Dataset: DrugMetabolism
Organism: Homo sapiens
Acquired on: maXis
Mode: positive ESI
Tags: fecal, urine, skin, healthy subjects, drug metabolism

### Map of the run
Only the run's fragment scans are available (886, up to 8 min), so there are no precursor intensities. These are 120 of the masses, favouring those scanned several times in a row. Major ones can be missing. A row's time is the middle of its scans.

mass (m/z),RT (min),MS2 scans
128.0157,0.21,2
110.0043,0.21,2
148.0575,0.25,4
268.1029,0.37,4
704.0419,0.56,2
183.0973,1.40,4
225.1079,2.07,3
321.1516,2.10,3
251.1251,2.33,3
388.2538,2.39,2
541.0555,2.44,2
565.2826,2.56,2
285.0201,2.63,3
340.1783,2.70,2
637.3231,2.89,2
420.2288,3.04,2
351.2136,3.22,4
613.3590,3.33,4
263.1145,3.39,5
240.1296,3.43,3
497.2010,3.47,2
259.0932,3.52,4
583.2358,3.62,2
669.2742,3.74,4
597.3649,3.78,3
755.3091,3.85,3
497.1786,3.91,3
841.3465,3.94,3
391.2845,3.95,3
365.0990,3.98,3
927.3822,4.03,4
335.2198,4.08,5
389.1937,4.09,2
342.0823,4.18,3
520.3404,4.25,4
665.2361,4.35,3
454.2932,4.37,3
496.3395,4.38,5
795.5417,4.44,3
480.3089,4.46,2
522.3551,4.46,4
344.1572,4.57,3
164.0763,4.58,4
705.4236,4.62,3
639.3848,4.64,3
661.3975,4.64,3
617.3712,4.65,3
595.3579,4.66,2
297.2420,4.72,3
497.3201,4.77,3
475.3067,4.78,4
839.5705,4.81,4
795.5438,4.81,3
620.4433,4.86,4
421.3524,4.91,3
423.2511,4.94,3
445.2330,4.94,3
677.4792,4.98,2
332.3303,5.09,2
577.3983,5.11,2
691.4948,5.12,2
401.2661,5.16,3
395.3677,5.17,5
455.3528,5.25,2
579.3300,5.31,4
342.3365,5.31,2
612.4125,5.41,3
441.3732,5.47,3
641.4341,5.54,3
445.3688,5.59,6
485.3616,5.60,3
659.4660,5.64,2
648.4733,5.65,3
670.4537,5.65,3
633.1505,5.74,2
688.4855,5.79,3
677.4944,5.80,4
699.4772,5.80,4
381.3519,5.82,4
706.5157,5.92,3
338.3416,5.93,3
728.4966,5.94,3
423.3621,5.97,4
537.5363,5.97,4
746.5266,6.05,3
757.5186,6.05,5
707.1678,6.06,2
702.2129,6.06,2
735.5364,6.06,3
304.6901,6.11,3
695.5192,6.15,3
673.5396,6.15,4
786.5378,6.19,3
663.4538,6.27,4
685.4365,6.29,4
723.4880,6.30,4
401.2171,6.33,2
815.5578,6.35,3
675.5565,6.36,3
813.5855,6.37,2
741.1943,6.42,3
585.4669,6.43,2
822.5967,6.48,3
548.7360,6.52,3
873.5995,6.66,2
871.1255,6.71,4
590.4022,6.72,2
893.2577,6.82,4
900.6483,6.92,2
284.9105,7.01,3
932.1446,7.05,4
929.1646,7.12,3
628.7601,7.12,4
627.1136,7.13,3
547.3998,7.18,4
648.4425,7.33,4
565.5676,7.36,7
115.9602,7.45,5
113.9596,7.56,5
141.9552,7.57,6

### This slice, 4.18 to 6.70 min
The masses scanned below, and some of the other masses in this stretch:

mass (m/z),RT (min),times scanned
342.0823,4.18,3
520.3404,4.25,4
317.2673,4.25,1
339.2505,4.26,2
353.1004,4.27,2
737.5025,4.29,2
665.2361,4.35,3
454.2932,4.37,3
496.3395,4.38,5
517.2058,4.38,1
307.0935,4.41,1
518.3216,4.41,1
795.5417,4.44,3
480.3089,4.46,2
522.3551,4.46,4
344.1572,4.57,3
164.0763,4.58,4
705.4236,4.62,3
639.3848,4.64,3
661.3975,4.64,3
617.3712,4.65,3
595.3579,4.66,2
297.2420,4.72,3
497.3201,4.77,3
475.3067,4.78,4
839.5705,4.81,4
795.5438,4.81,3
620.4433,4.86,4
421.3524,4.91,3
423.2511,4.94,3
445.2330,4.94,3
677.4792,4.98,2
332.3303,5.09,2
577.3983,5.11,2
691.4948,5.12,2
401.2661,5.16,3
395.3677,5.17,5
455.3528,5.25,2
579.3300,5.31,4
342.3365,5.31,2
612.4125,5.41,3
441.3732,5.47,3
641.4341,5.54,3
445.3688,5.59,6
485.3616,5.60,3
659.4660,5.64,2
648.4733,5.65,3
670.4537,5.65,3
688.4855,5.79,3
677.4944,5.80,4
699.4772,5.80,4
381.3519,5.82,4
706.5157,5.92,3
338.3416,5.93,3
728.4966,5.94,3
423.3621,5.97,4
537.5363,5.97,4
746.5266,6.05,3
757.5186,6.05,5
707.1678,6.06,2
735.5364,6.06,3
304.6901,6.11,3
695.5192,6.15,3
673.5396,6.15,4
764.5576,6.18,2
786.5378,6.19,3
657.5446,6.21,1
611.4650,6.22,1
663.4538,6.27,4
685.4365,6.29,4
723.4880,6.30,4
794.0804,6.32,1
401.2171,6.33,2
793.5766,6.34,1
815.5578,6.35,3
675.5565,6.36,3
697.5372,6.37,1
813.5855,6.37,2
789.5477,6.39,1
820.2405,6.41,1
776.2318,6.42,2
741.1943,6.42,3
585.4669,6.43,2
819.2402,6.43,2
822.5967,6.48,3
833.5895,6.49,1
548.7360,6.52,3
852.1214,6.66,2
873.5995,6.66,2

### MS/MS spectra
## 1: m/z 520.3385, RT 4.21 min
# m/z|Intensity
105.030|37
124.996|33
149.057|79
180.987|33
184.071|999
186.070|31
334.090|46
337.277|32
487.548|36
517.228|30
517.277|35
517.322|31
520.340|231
Tentatively the lipid LPC 18:2 (C26H50NO7P, [M+H]+).
Peak formulas, by exact mass: 520.340 = precursor | 184.071 = C5H15NO4P+

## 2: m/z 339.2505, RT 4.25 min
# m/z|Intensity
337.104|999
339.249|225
Ion formula probably C18H36NaO4+. Some main peaks are unassigned, so the spectrum may be mixed.

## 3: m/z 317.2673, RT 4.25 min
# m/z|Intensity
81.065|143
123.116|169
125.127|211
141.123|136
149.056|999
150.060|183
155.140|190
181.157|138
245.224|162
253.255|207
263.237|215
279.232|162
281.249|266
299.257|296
Ion formula probably C18H37O4+. This scan alone may not settle the call. Some main peaks are unassigned, so the spectrum may be mixed.

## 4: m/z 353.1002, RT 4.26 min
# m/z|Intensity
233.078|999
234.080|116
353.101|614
Likely formula C18H18O6 ([M+Na]+, ion C18H18NaO6+).
Structure candidates for C18H18O6 [M+Na]+, most likely first: O=C(OCCOCCOC(=O)c1ccccc1O)c1ccccc1 (in silico): 19% | none of these: 81%

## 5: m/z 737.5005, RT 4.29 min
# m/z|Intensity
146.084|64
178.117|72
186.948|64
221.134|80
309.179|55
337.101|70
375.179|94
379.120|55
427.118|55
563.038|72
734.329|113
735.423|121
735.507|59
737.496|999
Ion formula probably C36H74NaO13+. This ion alone may not settle the call.

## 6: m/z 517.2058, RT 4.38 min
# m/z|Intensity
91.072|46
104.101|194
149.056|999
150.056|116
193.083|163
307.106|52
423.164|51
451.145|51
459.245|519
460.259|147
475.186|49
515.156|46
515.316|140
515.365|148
Ion formula probably C27H33O10+. This scan alone may not settle the call. Some main peaks are unassigned, so the spectrum may be mixed.

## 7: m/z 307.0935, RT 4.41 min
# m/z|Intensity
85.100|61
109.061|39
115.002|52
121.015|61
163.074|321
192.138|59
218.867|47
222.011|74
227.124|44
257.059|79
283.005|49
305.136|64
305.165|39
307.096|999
Ion formula probably C17H16NaO4+. This scan alone may not settle the call.

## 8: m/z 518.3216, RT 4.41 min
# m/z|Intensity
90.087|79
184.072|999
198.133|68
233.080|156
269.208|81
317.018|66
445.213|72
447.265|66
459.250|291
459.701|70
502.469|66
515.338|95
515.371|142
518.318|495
Ion formula C24H50NNaO7P+; adduct and structure open. Class: Glycerophospholipids. This scan alone may not settle the call.
Peak formulas, by exact mass: 518.318 = precursor | 459.250 = C21H41NaO7P+ (loss of C3H9N)

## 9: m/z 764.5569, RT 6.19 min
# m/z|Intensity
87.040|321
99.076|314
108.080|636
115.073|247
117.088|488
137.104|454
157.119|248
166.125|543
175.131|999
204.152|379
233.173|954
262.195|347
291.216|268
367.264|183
Ion formula probably C42H79NNaO9+. This ion alone may not settle the call.

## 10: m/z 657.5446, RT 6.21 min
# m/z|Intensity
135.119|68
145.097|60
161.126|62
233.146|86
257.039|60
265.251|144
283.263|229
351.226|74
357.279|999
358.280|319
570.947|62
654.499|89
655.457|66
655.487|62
Ion formula probably C42H73O5+. Class: Steroids and steroid derivatives.
Structure candidates for C42H72O5 [M+H]+, most likely first: CCCCCCCCC=CCCCCCCCC(=O)OC1CCC2(C)C(C1)CC(O)C1C2CCC2(C)C(C(C)CCC(=O)O)CCC12 (in silico): 11% | CCCCCCCCC=CCCCCCCCC(=O)OC1CCC2(C)C(CCC3C2CC(O)C2(C)C(C(C)CCC(=O)O)CCC32)C1: 8% | CCCCCCCCC=CCCCCCCCC(=O)OC1CC2CC(O)CCC2(C)C2CCC3(C)C(C(C)CCC(=O)O)CCC3C12: 5% | none of these: 76%
Peak formulas, by exact mass: 357.279 = C24H37O2+ | 283.263 = C18H35O2+ | 265.251 = C18H33O+

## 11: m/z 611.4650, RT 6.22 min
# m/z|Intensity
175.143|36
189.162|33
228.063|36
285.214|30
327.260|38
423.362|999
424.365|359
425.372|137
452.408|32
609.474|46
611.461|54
Likely formula C39H62O5 ([M+H]+, ion C39H63O5+). Class: Prenol lipids.
Peak formulas, by exact mass: 611.461 = precursor | 425.372 = C30H49O+ | 423.362 = C30H47O+

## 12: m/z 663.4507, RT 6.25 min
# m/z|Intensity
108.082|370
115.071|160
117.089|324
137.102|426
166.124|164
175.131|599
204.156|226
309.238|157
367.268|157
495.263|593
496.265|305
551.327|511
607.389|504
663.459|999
Ion formula C42H64O4P+; adduct and structure open. This scan alone may not settle the call.

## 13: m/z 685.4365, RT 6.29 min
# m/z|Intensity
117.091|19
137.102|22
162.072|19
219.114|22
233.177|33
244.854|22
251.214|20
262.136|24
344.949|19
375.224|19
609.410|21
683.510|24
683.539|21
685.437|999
Ion formula C42H63NaO4P+; adduct and structure open. This ion alone may not settle the call.

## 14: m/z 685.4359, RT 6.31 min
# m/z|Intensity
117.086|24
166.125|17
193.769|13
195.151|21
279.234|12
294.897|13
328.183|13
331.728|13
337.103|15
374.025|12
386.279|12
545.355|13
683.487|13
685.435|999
Ion formula C42H63NaO4P+; adduct and structure open. This ion alone may not settle the call.

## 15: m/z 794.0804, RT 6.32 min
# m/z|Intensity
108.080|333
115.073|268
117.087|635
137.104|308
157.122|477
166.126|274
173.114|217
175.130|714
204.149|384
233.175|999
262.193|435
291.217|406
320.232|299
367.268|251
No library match. Formula: undetermined.

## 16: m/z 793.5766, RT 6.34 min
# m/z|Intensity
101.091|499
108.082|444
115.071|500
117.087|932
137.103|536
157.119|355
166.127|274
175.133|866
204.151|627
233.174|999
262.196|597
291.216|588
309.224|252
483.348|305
Ion formula probably C46H82O8P+. This ion alone may not settle the call.

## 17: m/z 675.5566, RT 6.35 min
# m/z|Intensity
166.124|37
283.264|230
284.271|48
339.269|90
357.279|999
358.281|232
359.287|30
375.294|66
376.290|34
Likely formula C42H74O6 ([M+H]+, ion C42H75O6+). Class: Steroids and steroid derivatives.
Structure candidates for C42H74O6 [M+H]+, most likely first: CCCCCCC(O)CCCCCCCCCCC(=O)OC1CCC2(C)C(CCC3C2CC(O)C2(C)C(C(C)CCC(=O)O)CCC32)C1 (in silico): 8% | CCCCCCC(O)CCCCCCCCCCC(=O)OC1CCC2(C)C(C1)CC(O)C1C2CCC2(C)C(C(C)CCC(=O)O)CCC12 (in silico): 6% | none of these: 86%
Peak formulas, by exact mass: 357.279 = C24H37O2+ | 339.269 = C24H35O+ | 283.264 = C18H35O2+

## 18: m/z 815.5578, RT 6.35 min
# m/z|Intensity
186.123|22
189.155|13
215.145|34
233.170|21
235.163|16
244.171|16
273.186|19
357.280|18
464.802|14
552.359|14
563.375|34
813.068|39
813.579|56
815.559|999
Ion formula probably C46H81NaO8P+. This ion alone may not settle the call.

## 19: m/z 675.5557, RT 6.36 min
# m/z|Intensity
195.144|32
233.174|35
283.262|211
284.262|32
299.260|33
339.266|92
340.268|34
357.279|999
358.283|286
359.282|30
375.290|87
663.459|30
Likely formula C42H74O6 ([M+H]+, ion C42H75O6+). Class: Steroids and steroid derivatives.
Structure candidates for C42H74O6 [M+H]+, most likely first: CCCCCCC(O)CCCCCCCCCCC(=O)OC1CCC2(C)C(CCC3C2CC(O)C2(C)C(C(C)CCC(=O)O)CCC32)C1 (in silico): 8% | CCCCCCC(O)CCCCCCCCCCC(=O)OC1CCC2(C)C(C1)CC(O)C1C2CCC2(C)C(C(C)CCC(=O)O)CCC12 (in silico): 6% | none of these: 86%
Peak formulas, by exact mass: 375.290 = C24H39O3+ | 357.279 = C24H37O2+ | 339.266 = C24H35O+ | 283.262 = C18H35O2+

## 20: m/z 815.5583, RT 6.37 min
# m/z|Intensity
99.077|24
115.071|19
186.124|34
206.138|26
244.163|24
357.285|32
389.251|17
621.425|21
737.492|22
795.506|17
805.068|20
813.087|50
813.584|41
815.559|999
Ion formula probably C46H81NaO8P+. This ion alone may not settle the call.

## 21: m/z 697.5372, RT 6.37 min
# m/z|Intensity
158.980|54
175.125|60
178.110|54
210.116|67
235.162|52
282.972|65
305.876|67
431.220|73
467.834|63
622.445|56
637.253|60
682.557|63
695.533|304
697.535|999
Appears at about the same time as scan 17, and together they fit one molecule, C42H74O6, as [M+H]+ there and [M+Na]+ here. The ion is then C42H74NaO6+.

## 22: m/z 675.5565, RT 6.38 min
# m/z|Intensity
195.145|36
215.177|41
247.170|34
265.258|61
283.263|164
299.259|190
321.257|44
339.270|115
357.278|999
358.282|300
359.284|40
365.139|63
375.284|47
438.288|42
Ion formula probably C42H75O6+.
Structure candidates for C42H74O6 [M+H]+, most likely first: CCCCCCC(O)CCCCCCCCCCC(=O)OC1CCC2(C)C(CCC3C2CC(O)C2(C)C(C(C)CCC(=O)O)CCC32)C1 (in silico): 7% | CCCCCCC(O)CCCCCCCCCCC(=O)OC1CCC2(C)C(C1)CC(O)C1C2CCC2(C)C(C(C)CCC(=O)O)CCC12 (in silico): 4% | none of these: 89%
Peak formulas, by exact mass: 375.284 = C24H39O3+ | 357.278 = C24H37O2+ | 339.270 = C24H35O+ | 321.257 = C24H33+ | 299.259 = C18H35O3+ | 283.263 = C18H35O2+ | 215.177 = C16H23+

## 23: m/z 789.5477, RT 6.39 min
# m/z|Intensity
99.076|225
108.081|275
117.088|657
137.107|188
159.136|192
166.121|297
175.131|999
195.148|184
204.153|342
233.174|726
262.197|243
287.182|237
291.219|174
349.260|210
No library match. Formula: undetermined. Fragments with one fitting formula: 108.081 C7H10N+.

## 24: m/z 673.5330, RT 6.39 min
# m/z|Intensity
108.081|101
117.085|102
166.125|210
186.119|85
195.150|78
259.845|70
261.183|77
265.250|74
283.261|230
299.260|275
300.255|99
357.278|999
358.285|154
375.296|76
Ion formula probably C42H73O6+. This scan alone may not settle the call.
Peak formulas, by exact mass: 357.278 = C24H37O2+ | 283.261 = C18H35O2+ | 265.250 = C18H33O+ | 261.183 = C17H25O2+

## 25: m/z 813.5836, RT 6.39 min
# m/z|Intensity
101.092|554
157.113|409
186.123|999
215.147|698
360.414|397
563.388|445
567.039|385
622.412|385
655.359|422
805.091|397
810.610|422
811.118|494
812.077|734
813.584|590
Ion formula probably C47H83NaO7P+. This ion alone may not settle the call. Some main peaks are unassigned, so the spectrum may be mixed.

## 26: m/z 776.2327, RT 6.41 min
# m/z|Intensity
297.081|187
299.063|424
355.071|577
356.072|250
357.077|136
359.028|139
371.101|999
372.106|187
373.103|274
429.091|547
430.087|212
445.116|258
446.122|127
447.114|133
Reads as siloxane background ion. This scan alone may not settle the call.

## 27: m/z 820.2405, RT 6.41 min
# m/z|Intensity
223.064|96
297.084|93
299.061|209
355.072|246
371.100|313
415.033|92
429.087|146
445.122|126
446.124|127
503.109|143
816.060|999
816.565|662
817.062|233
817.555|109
Reads as siloxane background ion. This scan alone may not settle the call.

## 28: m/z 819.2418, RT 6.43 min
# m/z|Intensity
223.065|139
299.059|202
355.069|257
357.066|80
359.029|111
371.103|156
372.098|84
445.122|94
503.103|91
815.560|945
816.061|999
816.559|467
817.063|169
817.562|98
Reads as siloxane background ion. This scan alone may not settle the call.

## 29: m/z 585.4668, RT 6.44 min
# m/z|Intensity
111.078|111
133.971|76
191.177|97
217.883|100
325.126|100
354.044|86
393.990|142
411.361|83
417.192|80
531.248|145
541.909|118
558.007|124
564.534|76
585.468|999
Ion formula C32H66NaO7+; adduct and structure open. This ion alone may not settle the call.

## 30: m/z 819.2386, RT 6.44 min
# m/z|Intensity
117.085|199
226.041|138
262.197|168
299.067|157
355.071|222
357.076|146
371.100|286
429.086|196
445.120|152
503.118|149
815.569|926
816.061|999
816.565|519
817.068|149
Reads as siloxane background ion. This scan alone may not settle the call.

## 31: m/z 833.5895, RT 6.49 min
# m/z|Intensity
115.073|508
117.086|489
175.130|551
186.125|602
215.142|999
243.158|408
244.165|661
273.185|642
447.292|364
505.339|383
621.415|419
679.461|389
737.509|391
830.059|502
Tentatively the lipid PC 40:7 (C48H82NO8P, [M+H]+). The selected precursor is its M+1 isotope peak.

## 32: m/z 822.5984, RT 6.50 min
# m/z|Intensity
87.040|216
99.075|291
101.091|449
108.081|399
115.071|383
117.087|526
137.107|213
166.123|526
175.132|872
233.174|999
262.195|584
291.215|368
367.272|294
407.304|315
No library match. Formula: undetermined. Fragments with one fitting formula: 166.123 C10H16NO+, 108.081 C7H10N+.

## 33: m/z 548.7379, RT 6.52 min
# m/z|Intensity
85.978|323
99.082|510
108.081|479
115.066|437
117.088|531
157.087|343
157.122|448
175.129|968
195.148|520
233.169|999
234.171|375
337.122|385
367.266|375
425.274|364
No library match. Formula: undetermined. Fragments with one fitting formula: 108.081 C7H10N+, 99.082 C6H11O+.

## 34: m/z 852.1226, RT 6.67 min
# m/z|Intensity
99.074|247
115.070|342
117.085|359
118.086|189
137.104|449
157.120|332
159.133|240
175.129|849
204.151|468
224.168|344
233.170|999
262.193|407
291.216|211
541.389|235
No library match. Formula: undetermined. Fragments with one fitting formula: 118.086 C5H12NO2+.

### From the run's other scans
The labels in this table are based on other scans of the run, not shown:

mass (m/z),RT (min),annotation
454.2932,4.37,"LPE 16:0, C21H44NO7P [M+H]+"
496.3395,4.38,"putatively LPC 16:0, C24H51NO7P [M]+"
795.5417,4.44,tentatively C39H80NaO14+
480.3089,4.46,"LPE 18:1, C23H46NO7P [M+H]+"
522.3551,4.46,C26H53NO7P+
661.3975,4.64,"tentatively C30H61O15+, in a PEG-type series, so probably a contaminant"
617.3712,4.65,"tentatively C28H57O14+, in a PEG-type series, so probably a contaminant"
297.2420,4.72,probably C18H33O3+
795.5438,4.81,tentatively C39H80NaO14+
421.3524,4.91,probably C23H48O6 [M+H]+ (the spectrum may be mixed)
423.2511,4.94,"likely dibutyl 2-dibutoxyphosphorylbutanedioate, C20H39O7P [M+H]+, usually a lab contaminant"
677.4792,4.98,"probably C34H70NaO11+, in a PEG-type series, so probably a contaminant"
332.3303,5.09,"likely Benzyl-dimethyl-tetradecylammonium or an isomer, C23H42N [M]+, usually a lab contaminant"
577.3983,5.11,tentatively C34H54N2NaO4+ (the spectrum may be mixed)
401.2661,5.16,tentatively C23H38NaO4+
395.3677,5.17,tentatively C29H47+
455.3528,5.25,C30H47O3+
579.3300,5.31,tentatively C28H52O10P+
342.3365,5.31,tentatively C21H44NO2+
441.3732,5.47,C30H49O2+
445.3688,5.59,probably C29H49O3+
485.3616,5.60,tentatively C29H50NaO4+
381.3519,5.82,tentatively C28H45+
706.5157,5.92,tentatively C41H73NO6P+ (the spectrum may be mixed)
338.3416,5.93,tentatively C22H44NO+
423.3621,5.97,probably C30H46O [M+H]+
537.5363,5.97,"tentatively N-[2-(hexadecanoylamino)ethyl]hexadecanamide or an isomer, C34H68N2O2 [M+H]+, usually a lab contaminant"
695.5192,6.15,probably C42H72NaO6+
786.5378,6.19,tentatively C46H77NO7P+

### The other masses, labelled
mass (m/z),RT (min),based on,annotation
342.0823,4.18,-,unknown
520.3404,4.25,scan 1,"tentatively LPC 18:2, C26H50NO7P [M+H]+"
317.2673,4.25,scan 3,tentatively C18H37O4+ (the spectrum may be mixed)
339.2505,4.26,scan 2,tentatively C18H36NaO4+ (the spectrum may be mixed)
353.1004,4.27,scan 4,probably C18H18O6 [M+Na]+
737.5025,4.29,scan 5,tentatively C36H74NaO13+
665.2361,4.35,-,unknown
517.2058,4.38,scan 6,tentatively C27H33O10+ (the spectrum may be mixed)
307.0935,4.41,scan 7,tentatively C17H16NaO4+
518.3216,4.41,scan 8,probably C24H50NNaO7P+
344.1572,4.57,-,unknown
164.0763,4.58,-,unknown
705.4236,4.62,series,"probably an ethoxylated polymer, in a series 44.026 Da apart in neutral mass"
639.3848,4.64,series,"probably an ethoxylated polymer, in a series 44.026 Da apart in neutral mass"
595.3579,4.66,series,"probably an ethoxylated polymer, in a series 44.026 Da apart in neutral mass"
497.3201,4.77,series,"probably an ethoxylated polymer, in a series 44.026 Da apart in neutral mass"
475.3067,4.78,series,"probably an ethoxylated polymer, in a series 44.026 Da apart in neutral mass"
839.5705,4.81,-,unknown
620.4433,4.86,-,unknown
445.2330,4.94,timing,"probably [M+Na]+ of the molecule that gives 423.2511 (likely dibutyl 2-dibutoxyphosphorylbutanedioate), usually a lab contaminant"
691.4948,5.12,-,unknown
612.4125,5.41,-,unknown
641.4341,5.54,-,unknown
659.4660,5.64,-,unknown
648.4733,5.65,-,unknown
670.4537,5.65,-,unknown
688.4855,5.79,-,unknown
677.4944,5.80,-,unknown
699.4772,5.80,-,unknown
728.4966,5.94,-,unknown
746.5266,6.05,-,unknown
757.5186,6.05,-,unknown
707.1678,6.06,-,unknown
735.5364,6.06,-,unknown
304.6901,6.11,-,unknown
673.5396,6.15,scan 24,tentatively C42H73O6+
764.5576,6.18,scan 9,tentatively C42H79NNaO9+
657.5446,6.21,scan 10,tentatively C42H73O5+
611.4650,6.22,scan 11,probably C39H62O5 [M+H]+
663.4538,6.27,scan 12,probably C42H64O4P+
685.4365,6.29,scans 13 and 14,probably C42H63NaO4P+
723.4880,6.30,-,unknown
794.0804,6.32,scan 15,unknown
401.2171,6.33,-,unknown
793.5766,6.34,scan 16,tentatively C46H82O8P+
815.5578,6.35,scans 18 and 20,tentatively C46H81NaO8P+
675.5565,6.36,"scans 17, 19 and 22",probably C42H74O6 [M+H]+
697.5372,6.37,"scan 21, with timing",probably [M+Na]+ of the molecule that gives 675.5565 (C42H74O6)
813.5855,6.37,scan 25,tentatively C47H83NaO7P+ (the spectrum may be mixed)
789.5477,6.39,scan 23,unknown
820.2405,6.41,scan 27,probably a siloxane background ion
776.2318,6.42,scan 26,probably a siloxane background ion
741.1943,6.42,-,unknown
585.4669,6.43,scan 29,probably C32H66NaO7+
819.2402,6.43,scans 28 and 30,probably a siloxane background ion
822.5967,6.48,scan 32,unknown
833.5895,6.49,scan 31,perhaps an isotope peak of C48H83NO8P+
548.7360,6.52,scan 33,unknown
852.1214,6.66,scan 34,unknown
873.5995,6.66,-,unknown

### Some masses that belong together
- At 4.94 min, 2 masses probably come from one molecule, likely dibutyl 2-dibutoxyphosphorylbutanedioate (C20H39O7P), usually a lab contaminant: 423.2511 [M+H]+ and 445.2330 [M+Na]+.
- At 6.36 min, 2 masses probably come from one molecule, C42H74O6: 675.5565 [M+H]+ and 697.5372 [M+Na]+.